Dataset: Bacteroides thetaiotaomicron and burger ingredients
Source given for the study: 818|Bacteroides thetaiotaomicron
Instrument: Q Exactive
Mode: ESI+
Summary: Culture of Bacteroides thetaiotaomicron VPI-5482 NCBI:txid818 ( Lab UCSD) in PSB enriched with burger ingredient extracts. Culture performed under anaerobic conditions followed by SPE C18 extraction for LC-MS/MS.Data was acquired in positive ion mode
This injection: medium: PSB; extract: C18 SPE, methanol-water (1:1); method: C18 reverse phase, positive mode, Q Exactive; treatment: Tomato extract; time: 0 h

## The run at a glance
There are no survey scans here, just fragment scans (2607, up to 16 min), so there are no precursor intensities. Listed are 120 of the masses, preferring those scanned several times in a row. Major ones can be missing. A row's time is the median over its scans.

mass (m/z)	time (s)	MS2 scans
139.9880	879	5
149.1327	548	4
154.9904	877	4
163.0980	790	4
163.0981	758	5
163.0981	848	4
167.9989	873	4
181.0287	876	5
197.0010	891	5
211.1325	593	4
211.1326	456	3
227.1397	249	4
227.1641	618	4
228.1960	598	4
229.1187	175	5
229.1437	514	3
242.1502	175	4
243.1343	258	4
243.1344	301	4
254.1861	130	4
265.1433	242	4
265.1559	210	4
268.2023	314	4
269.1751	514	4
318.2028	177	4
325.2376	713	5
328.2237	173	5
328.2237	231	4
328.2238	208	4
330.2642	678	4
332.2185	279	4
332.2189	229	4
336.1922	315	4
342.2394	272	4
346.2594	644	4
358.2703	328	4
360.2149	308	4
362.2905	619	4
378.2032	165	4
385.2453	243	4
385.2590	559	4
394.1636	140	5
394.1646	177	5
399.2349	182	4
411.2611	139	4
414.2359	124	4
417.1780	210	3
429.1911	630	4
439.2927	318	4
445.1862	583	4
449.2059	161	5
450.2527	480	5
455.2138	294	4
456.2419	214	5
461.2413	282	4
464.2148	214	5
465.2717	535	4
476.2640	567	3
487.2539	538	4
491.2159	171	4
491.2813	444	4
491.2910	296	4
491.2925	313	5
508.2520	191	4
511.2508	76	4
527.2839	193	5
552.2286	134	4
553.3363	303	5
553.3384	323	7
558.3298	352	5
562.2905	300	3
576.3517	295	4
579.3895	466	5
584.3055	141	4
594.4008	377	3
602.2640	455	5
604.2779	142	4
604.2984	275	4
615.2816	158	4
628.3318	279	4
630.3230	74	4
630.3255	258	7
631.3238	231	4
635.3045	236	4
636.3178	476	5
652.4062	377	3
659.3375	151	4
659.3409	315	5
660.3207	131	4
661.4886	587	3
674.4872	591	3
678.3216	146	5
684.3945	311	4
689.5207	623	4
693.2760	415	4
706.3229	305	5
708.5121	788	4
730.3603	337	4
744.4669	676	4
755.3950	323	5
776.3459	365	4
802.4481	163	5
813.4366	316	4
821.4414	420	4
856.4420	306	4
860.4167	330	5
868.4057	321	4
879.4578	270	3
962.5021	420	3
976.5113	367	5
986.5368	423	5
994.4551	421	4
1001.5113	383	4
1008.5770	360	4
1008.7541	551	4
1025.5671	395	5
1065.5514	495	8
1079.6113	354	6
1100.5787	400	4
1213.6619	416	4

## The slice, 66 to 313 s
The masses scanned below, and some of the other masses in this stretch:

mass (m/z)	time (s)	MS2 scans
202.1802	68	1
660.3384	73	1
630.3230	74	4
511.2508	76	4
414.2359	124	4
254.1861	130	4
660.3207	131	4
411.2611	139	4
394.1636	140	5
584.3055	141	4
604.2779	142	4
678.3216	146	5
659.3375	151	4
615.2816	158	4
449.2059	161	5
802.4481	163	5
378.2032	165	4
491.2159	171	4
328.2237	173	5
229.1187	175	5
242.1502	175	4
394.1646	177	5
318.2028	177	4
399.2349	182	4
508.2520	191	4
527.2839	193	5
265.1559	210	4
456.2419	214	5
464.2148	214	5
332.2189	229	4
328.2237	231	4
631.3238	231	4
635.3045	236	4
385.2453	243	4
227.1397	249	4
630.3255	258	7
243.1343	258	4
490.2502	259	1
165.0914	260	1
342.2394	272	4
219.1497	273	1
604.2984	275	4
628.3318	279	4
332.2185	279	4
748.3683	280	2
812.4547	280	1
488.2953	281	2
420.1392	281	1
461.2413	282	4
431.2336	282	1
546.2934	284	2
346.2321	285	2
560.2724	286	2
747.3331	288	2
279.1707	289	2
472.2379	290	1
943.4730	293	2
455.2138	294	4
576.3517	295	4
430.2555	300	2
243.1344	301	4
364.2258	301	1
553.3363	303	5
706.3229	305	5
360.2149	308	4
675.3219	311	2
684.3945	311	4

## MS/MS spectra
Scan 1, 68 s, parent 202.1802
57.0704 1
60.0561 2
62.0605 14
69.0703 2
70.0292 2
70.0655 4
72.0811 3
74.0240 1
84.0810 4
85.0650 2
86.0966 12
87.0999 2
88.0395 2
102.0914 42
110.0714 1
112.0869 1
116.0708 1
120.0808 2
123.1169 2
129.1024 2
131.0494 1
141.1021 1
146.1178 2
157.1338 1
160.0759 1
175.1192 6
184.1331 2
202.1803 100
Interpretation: Likely 4-Hydroxy-1-(2-hydroxyethyl)-2,2,6,6-tetramethylpiperidine, CC1(C)CC(O)CC(C)(C)N1CCO (C11H23NO2, [M+H]+).
Fragment ions:
62.0605 C2H8NO+
69.0703 C5H9+
70.0292 C3H4NO+
70.0655 C4H8N+
72.0811 C4H10N+
84.0810 C5H10N+ tetrahydropyridinium (piperidine type)
85.0650 C5H9O+
86.0966 C5H12N+
88.0395 C3H6NO2+
102.0914 C5H12NO+
123.1169 C9H15+
146.1178 C7H16NO2+ loss of C4H8
202.1803 precursor
Structure candidates for C11H23NO2 [M+H]+, most likely first:
4-Hydroxy-1-(2-hydroxyethyl)-2,2,6,6-tetramethylpiperidine, CC1(C)CC(O)CC(C)(C)N1CCO, p=71%
1-(2-hydroxyethyl)-2,2,5,6-tetramethylpiperidin-4-ol, CC1C(O)CC(C)(C)N(CCO)C1C, p=4%
1-(2-hydroxyethyl)-2,2,5,5-tetramethylpiperidin-4-ol, CC1(C)CN(CCO)C(C)(C)CC1O, p=4%
something else, p=21%

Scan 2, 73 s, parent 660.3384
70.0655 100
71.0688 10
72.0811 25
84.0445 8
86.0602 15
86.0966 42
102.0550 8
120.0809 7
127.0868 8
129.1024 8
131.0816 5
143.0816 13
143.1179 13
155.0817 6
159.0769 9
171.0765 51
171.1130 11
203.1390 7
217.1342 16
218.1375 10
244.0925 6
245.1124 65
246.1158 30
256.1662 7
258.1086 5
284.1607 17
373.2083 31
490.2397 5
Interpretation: Low-mass fragments fit 171.1130 C8H15N2O2+, 171.0765 C7H11N2O3+, 159.0769 C6H11N2O3+, 155.0817 C7H11N2O2+, 143.1179 C7H15N2O+, 143.0816 C6H11N2O2+, 131.0816 C5H11N2O2+, 129.1024 C6H13N2O+, 127.0868 C6H11N2O+, 120.0809 C8H10N+, 102.0550 C4H8NO2+, 86.0966 C5H12N+, 86.0602 C4H8NO+, 84.0445 C4H6NO+, 72.0811 C4H10N+, 70.0655 C4H8N+. No formula scored well. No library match.

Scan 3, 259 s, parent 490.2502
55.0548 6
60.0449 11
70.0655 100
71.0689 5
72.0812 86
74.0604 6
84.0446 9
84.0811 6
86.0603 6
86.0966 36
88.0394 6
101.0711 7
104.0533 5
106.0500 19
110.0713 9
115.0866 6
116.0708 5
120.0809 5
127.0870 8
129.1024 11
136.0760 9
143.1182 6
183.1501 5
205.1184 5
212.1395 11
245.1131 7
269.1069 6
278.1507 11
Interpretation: Low-mass fragments fit 143.1182 C7H15N2O+, 136.0760 C8H10NO+, 129.1024 C6H13N2O+, 127.0870 C6H11N2O+, 120.0809 C8H10N+, 115.0866 C5H11N2O+, 110.0713 C5H8N3+, 106.0500 C3H8NO3+, 101.0711 C4H9N2O+, 88.0394 C3H6NO2+, 86.0966 C5H12N+, 86.0603 C4H8NO+, 84.0811 C5H10N+, 84.0446 C4H6NO+, 74.0604 C3H8NO+, 72.0812 C4H10N+, 70.0655 C4H8N+, 60.0449 C2H6NO+, 55.0548 C4H7+. No formula scored well. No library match.

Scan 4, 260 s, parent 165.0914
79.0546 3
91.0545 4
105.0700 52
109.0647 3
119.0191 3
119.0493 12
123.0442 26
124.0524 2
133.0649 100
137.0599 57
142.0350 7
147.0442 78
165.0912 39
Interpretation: Ion C10H13O2+, likely [M+H]+ of C10H12O2; structure open.
Fragment ions:
105.0700 C8H9+ loss of C2H4O2
119.0493 C8H7O+ loss of C2H6O
123.0442 C7H7O2+ loss of C3H6
133.0649 C9H9O+ loss of CH4O
137.0599 C8H9O2+ loss of C2H4
165.0912 precursor
Structure candidates, most likely first:
Isoeugenol, CC=Cc1ccc(O)c(OC)c1 as [M+H]+, p=14%
2-methoxy-5-[(E)-prop-1-enyl]phenol, CC=Cc1ccc(OC)c(O)c1 as [M+H]+, p=4%
4-(1-hydroxypropyl)-2-methoxyphenol, CCC(O)c1ccc(O)c(OC)c1 as [M+H-H2O]+, p=3%
something else, p=79%

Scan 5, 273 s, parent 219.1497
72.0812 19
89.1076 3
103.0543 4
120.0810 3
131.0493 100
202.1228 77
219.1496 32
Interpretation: Composition C13H19N2O+; not identified further. Likely class: Cinnamic acids and derivatives.
Fragment ions:
72.0812 C4H10N+
131.0493 C9H7O+ loss of C4H12N2
202.1228 C13H16NO+ loss of NH3
219.1496 precursor

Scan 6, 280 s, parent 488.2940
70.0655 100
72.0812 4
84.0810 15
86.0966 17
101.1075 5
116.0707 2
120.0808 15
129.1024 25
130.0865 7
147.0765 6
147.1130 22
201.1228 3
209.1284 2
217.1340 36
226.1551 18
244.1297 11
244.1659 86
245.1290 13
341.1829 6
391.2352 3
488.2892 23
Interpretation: Low-mass fragments fit 147.1130 C6H15N2O2+, 147.0765 C5H11N2O3+, 130.0865 C6H12NO2+, 129.1024 C6H13N2O+, 120.0808 C8H10N+, 86.0966 C5H12N+, 84.0810 C5H10N+, 70.0655 C4H8N+. No formula scored well. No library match.

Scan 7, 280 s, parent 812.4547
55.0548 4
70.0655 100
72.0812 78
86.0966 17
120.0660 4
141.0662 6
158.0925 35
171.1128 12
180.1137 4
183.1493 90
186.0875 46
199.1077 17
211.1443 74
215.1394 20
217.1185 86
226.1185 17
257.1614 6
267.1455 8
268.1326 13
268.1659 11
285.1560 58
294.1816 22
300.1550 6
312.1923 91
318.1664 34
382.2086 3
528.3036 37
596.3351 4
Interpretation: Best ion formula, uncertain: C36H62N9O12+.
Fragment ions:
70.0655 C4H8N+
72.0812 C4H10N+
86.0966 C5H12N+
141.0662 C6H9N2O2+
158.0925 C6H12N3O2+
171.1128 C8H15N2O2+
180.1137 C9H14N3O+
183.1493 C10H19N2O+
186.0875 C7H12N3O3+
199.1077 C9H15N2O3+
211.1443 C11H19N2O2+
215.1394 C10H19N2O3+
217.1185 C9H17N2O4+
226.1185 C10H16N3O3+
257.1614 C11H21N4O3+
267.1455 C12H19N4O3+
268.1326 C17H18NO2+
268.1659 C13H22N3O3+
285.1560 C12H21N4O4+
294.1816 C15H24N3O3+
300.1550 C13H22N3O5+
318.1664 C13H24N3O6+

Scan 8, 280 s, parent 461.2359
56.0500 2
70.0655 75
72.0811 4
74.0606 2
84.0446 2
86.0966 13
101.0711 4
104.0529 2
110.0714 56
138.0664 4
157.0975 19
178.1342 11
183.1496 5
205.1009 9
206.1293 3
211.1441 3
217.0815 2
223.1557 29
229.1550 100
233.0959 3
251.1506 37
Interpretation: Low-mass fragments fit 157.0975 C7H13N2O2+, 110.0714 C5H8N3+, 86.0966 C5H12N+, 70.0655 C4H8N+. Candidate ion formulas, none certain: C18H33N6O8+, score 0.30. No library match.

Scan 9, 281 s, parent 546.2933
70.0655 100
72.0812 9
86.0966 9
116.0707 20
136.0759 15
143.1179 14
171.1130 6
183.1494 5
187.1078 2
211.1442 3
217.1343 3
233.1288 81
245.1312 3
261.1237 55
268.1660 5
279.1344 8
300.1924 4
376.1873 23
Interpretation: Tentatively CC(N)C(=O)NC(C(=O)N1CCCC1C(=O)NC(Cc1ccc(O)cc1)C(=O)N1CCCC1C(=O)O)C(C)C or a related isomer (C27H39N5O7, [M+H]+).
Fragment ions:
70.0655 C4H8N+
72.0812 C4H10N+
86.0966 C5H12N+
116.0707 C5H10NO2+
136.0759 C8H10NO+
143.1179 C7H15N2O+
171.1130 C8H15N2O2+
183.1494 C10H19N2O+
233.1288 C13H17N2O2+
261.1237 C14H17N2O3+
268.1660 C13H22N3O3+
279.1344 C14H19N2O4+
376.1873 C19H26N3O5+

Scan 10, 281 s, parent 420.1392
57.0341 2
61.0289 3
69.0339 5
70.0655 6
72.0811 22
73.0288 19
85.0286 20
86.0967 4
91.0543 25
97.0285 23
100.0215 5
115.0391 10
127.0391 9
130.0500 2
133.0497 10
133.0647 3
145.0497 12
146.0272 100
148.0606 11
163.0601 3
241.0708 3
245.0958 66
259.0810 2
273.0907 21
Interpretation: Low-mass fragments fit 148.0606 C5H10NO4+, 145.0497 C6H9O4+, 133.0497 C5H9O4+, 127.0391 C6H7O3+, 115.0391 C5H7O3+, 97.0285 C5H5O2+, 91.0543 C7H7+, 85.0286 C4H5O2+, 73.0288 C3H5O2+, 72.0811 C4H10N+, 70.0655 C4H8N+, 69.0339 C4H5O+. Candidate ion formulas, none certain: C20H23FN3O4S+, score 0.18. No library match.

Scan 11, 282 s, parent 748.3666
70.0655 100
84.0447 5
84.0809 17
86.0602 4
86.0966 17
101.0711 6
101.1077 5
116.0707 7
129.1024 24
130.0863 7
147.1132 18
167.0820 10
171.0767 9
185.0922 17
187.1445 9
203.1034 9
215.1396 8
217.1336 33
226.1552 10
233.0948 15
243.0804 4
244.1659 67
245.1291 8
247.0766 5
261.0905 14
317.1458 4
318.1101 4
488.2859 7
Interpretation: Likely CSCCC(NC(=O)C(N)CCC(=O)O)C(=O)N1CCCC1C(=O)NC(Cc1ccccc1)C(=O)N1CCCC1C(=O)NC(CCCCN)C(=O)O or a close isomer (C35H53N7O9S, [M+H]+).
Fragment ions:
70.0655 C4H8N+
84.0447 C4H6NO+
84.0809 C5H10N+
86.0602 C4H8NO+
86.0966 C5H12N+
101.0711 C4H9N2O+
101.1077 C5H13N2+
116.0707 C5H10NO2+
129.1024 C6H13N2O+
130.0863 C6H12NO2+
147.1132 C6H15N2O2+
167.0820 C8H11N2O2+
171.0767 C7H11N2O3+
185.0922 C8H13N2O3+
187.1445 C9H19N2O2+
215.1396 C10H19N2O3+
217.1336 C13H17N2O+
226.1552 C11H20N3O2+
244.1659 C11H22N3O3+
245.1291 C14H17N2O2+
317.1458 C12H21N4O6+

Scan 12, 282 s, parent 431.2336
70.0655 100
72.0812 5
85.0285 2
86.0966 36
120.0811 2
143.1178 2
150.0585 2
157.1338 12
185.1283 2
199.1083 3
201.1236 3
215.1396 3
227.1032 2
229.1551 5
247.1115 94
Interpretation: Ion C19H35N4O5S+, likely [M+H]+ of C19H34N4O5S; structure open.
Fragment ions:
70.0655 C4H8N+
72.0812 C4H10N+
86.0966 C5H12N+
157.1338 C8H17N2O+
229.1551 C11H21N2O3+
247.1115 C10H19N2O3S+
Structure candidates for C19H34N4O5S [M+H]+, most likely first:
CCC(C)C(NC(=O)C(C)N)C(=O)N1CCCC1C(=O)NC(CCSC)C(=O)O, p=26%
CSCCC(NC(=O)C1CCCN1C(=O)C(CC(C)C)NC(=O)C(C)N)C(=O)O, p=16%
something else, p=58%

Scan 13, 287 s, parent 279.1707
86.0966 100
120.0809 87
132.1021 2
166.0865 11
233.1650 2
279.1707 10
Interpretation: Tentatively H-Leu-Phe-OH, CC(C)CC(N)C(=O)NC(Cc1ccccc1)C(=O)O or a related isomer (C15H22N2O3, [M+H]+).
Fragment ions:
86.0966 C5H12N+
120.0809 C8H10N+
166.0865 C9H12NO2+
279.1707 precursor

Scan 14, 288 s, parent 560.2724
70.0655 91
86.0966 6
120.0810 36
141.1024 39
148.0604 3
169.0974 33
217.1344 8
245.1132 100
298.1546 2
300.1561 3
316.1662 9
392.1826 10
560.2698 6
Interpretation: Likely CC(N)C(=O)N1CCCC1C(=O)NC(Cc1ccccc1)C(=O)N1CCCC1C(=O)NC(CCC(=O)O)C(=O)O or a close isomer (C27H37N5O8, [M+H]+). Likely class: Polypeptides.
Fragment ions:
70.0655 C4H8N+
86.0966 C5H12N+
120.0810 C8H10N+
141.1024 C7H13N2O+
169.0974 C8H13N2O2+
217.1344 C13H17N2O+
245.1132 C10H17N2O5+
316.1662 C17H22N3O3+
392.1826 C19H26N3O6+
560.2698 precursor

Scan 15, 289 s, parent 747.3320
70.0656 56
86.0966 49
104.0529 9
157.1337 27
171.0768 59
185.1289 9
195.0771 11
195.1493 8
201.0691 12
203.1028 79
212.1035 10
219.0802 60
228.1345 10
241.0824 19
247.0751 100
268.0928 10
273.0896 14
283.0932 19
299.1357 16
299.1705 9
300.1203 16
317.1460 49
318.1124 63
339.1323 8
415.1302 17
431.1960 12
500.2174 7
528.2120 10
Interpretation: Low-mass fragments fit 171.0768 C7H11N2O3+, 157.1337 C8H17N2O+, 86.0966 C5H12N+, 70.0656 C4H8N+. No formula scored well. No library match.

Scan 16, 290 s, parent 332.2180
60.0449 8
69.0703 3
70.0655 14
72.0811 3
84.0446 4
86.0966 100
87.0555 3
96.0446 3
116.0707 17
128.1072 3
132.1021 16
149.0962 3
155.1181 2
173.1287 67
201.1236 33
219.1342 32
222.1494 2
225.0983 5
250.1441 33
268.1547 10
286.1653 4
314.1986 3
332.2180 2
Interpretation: Ion C15H30N3O5+, likely [M+H]+ of C15H29N3O5; structure open.
Fragment ions:
60.0449 C2H6NO+
70.0655 C4H8N+
86.0966 C5H12N+
116.0707 C5H10NO2+
132.1021 C6H14NO2+
173.1287 C8H17N2O2+
201.1236 C9H17N2O3+
219.1342 C9H19N2O4+
250.1441 C14H20NO3+
268.1547 C14H22NO4+
286.1653 C14H24NO5+ loss of CH6N2
332.2180 precursor
Structure candidates for C15H29N3O5 [M+H]+, most likely first:
Ile-Ser-Ile, CCC(C)C(N)C(=O)NC(CO)C(=O)NC(C(=O)O)C(C)CC, p=11%
Leu-Ser-Leu, CC(C)CC(N)C(=O)NC(CO)C(=O)NC(CC(C)C)C(=O)O, p=6%
Ile-Ser-Leu, CCC(C)C(N)C(=O)NC(CO)C(=O)NC(CC(C)C)C(=O)O, p=4%
Leu-Ser-Ile, CCC(C)C(NC(=O)C(CO)NC(=O)C(N)CC(C)C)C(=O)O, p=4%
something else, p=75%

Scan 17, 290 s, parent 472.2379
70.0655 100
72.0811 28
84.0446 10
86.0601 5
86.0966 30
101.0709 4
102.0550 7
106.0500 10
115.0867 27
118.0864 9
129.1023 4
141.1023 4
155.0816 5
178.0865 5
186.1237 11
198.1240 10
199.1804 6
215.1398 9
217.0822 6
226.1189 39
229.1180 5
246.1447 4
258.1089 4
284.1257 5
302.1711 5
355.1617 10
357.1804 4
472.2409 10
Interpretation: Low-mass fragments fit 155.0816 C7H11N2O2+, 118.0864 C5H12NO2+, 115.0867 C5H11N2O+, 106.0500 C3H8NO3+, 102.0550 C4H8NO2+, 86.0966 C5H12N+, 86.0601 C4H8NO+, 84.0446 C4H6NO+, 72.0811 C4H10N+, 70.0655 C4H8N+. Candidate ion formulas, none certain: C18H35N5NaO8+, score 0.25; C24H34N5O3S+, score 0.16. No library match.

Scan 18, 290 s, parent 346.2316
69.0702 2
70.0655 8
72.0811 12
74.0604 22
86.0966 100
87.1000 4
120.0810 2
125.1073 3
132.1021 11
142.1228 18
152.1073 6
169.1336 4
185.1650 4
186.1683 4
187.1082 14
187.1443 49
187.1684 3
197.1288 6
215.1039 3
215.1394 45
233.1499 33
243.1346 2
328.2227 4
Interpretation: Low-mass fragments fit 142.1228 C8H16NO+, 132.1021 C6H14NO2+, 86.0966 C5H12N+, 74.0604 C3H8NO+, 72.0811 C4H10N+, 70.0655 C4H8N+. No formula scored well. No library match.

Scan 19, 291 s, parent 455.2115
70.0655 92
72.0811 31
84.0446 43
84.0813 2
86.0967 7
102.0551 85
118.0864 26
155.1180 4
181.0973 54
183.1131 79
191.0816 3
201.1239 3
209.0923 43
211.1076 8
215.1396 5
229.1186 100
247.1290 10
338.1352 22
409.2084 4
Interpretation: Ion C20H31N4O8+, likely [M+H]+ of C20H30N4O8; structure open.
Fragment ions:
70.0655 C4H8N+
72.0811 C4H10N+
84.0446 C4H6NO+
86.0967 C5H12N+
102.0551 C4H8NO2+
118.0864 C5H12NO2+
181.0973 C9H13N2O2+
183.1131 C9H15N2O2+
209.0923 C10H13N2O3+
211.1076 C10H15N2O3+
215.1396 C10H19N2O3+
229.1186 C10H17N2O4+
247.1290 C10H19N2O5+
338.1352 C15H20N3O6+
409.2084 C19H29N4O6+ loss of CH2O2
Structure candidates for C20H32N4O9 [M+H-H2O]+, most likely first:
CC(C)C(NC(=O)C(CCC(=O)O)NC(=O)C1CCCN1C(=O)C(N)CCC(=O)O)C(=O)O (in silico), p=10%
something else, p=90%

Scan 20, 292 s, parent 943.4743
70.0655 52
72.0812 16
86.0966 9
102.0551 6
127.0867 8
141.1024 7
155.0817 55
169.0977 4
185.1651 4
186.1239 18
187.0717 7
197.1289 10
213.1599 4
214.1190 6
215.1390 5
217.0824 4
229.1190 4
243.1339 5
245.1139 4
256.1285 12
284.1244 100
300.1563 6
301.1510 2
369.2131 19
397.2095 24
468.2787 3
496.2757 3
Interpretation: Best ion formula, uncertain: C40H67N10O16+.
Fragment ions:
70.0655 C4H8N+
72.0812 C4H10N+
86.0966 C5H12N+
102.0551 C4H8NO2+
127.0867 C6H11N2O+
141.1024 C7H13N2O+
155.0817 C7H11N2O2+
169.0977 C8H13N2O2+
186.1239 C8H16N3O2+
187.0717 C7H11N2O4+
197.1289 C10H17N2O2+
214.1190 C9H16N3O3+
215.1390 C10H19N2O3+
243.1339 C11H19N2O4+
284.1244 C12H18N3O5+

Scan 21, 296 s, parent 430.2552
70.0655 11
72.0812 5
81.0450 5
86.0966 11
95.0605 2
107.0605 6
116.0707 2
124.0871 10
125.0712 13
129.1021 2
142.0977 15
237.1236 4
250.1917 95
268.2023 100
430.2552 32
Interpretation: Ion C20H36N3O7+, likely [M+H]+ of C20H35N3O7; structure open. Likely class: Fatty Acyls.
Fragment ions:
70.0655 C4H8N+
72.0812 C4H10N+
81.0450 C4H5N2+
86.0966 C5H12N+
107.0605 C6H7N2+
124.0871 C6H10N3+
125.0712 C6H9N2O+
142.0977 C6H12N3O+
237.1236 C12H17N2O3+
250.1917 C14H24N3O+
268.2023 C14H26N3O2+
430.2552 precursor
Structure candidates for C20H35N3O7 [M+H]+, most likely first:
CCCCCCCC(=O)NC(COC1OC(CO)C(O)C(O)C1O)Cc1cnc[nH]1 (in silico), p=22%
something else, p=78%

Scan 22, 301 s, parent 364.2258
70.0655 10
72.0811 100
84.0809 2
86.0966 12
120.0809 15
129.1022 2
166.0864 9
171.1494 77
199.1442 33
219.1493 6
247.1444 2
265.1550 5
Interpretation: Low-mass fragments fit 171.1494 C9H19N2O+, 120.0809 C8H10N+, 86.0966 C5H12N+, 72.0811 C4H10N+, 70.0655 C4H8N+. No formula scored well. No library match.

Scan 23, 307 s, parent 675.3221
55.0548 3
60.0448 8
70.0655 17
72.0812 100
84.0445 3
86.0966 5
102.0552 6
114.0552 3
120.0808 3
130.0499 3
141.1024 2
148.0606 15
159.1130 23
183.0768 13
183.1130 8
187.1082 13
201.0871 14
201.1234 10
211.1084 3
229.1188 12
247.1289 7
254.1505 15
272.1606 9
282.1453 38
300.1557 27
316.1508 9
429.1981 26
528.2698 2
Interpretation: Ion C28H47N6O13+, likely [M+H]+ of C28H46N6O13; structure open.
Fragment ions:
60.0448 C2H6NO+
70.0655 C4H8N+
72.0812 C4H10N+
86.0966 C5H12N+
102.0552 C4H8NO2+
148.0606 C5H10NO4+
159.1130 C7H15N2O2+
183.0768 C8H11N2O3+
183.1130 C9H15N2O2+
187.1082 C8H15N2O3+
201.0871 C8H13N2O4+
201.1234 C9H17N2O3+
229.1188 C10H17N2O4+
247.1289 C10H19N2O5+
254.1505 C12H20N3O3+
272.1606 C12H22N3O4+
282.1453 C13H20N3O4+
300.1557 C13H22N3O5+
316.1508 C13H22N3O6+
Structure candidates for C28H46N6O13 [M+H]+, most likely first:
CC(=O)NC(C)C(=O)NC(CO)C(=O)NC(C(=O)NC(CCC(=O)O)C(=O)NC(C(=O)NC(CCC(=O)O)C(=O)O)C(C)C)C(C)C (in silico), p=15%
something else, p=85%

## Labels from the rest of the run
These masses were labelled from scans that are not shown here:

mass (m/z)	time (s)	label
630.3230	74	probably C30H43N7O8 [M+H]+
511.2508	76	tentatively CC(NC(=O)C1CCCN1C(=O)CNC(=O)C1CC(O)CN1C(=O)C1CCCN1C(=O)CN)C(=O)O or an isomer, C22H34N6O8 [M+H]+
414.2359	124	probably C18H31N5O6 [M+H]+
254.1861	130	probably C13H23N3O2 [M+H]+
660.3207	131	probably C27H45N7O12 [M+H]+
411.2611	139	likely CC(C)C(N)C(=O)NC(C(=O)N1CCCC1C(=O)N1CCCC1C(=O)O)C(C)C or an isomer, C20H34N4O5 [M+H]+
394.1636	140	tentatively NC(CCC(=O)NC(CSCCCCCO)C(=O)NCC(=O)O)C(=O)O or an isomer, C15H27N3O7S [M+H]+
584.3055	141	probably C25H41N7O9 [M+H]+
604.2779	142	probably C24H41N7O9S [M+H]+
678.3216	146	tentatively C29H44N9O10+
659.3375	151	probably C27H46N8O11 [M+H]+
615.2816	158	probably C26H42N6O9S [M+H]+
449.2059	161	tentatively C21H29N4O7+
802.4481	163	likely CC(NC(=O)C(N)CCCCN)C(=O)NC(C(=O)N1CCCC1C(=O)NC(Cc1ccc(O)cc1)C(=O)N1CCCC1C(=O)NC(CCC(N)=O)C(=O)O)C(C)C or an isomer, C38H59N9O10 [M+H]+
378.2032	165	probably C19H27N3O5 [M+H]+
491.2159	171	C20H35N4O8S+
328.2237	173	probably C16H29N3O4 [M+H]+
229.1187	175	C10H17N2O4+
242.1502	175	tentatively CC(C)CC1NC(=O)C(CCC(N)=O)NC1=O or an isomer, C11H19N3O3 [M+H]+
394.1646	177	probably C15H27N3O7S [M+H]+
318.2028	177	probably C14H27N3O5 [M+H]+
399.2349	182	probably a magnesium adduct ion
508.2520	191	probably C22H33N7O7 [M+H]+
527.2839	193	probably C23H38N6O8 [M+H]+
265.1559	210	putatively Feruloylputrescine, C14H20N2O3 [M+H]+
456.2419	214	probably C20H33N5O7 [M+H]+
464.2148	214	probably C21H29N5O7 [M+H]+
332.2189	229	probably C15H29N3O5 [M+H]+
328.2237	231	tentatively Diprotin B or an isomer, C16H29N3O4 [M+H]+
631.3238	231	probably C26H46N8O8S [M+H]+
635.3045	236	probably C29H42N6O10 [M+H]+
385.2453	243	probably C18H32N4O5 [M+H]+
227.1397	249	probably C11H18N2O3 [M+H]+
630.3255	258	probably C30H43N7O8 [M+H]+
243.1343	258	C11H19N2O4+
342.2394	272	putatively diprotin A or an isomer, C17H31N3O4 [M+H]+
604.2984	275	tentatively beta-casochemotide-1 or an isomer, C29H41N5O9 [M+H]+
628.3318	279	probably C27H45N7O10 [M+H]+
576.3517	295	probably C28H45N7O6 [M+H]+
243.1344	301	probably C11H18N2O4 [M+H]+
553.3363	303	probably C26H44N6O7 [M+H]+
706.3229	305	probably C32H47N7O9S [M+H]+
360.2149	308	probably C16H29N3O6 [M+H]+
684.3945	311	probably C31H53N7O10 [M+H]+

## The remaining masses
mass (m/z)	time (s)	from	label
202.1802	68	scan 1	likely 4-Hydroxy-1-(2-hydroxyethyl)-2,2,6,6-tetramethylpiperidine, C11H23NO2 [M+H]+, usually a lab contaminant
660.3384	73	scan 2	unknown
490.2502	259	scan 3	unknown
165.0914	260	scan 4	probably C10H12O2 [M+H]+
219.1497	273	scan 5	C13H19N2O+
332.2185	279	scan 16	probably C15H29N3O5 [M+H]+
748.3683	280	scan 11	likely CSCCC(NC(=O)C(N)CCC(=O)O)C(=O)N1CCCC1C(=O)NC(Cc1ccccc1)C(=O)N1CCCC1C(=O)NC(CCCCN)C(=O)O or an isomer, C35H53N7O9S [M+H]+
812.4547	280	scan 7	tentatively C36H62N9O12+
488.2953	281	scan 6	unknown
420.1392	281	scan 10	unknown
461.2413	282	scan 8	unknown
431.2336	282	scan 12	probably C19H34N4O5S [M+H]+
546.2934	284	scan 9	tentatively CC(N)C(=O)NC(C(=O)N1CCCC1C(=O)NC(Cc1ccc(O)cc1)C(=O)N1CCCC1C(=O)O)C(C)C or an isomer, C27H39N5O7 [M+H]+
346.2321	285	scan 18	unknown
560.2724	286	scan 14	likely CC(N)C(=O)N1CCCC1C(=O)NC(Cc1ccccc1)C(=O)N1CCCC1C(=O)NC(CCC(=O)O)C(=O)O or an isomer, C27H37N5O8 [M+H]+
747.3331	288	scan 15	unknown
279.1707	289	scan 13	tentatively H-Leu-Phe-OH or an isomer, C15H22N2O3 [M+H]+
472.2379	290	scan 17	unknown
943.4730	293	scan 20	tentatively C40H67N10O16+
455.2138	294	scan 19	probably C20H30N4O8 [M+H]+
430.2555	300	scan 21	probably C20H35N3O7 [M+H]+
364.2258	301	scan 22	unknown
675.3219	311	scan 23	probably C28H46N6O13 [M+H]+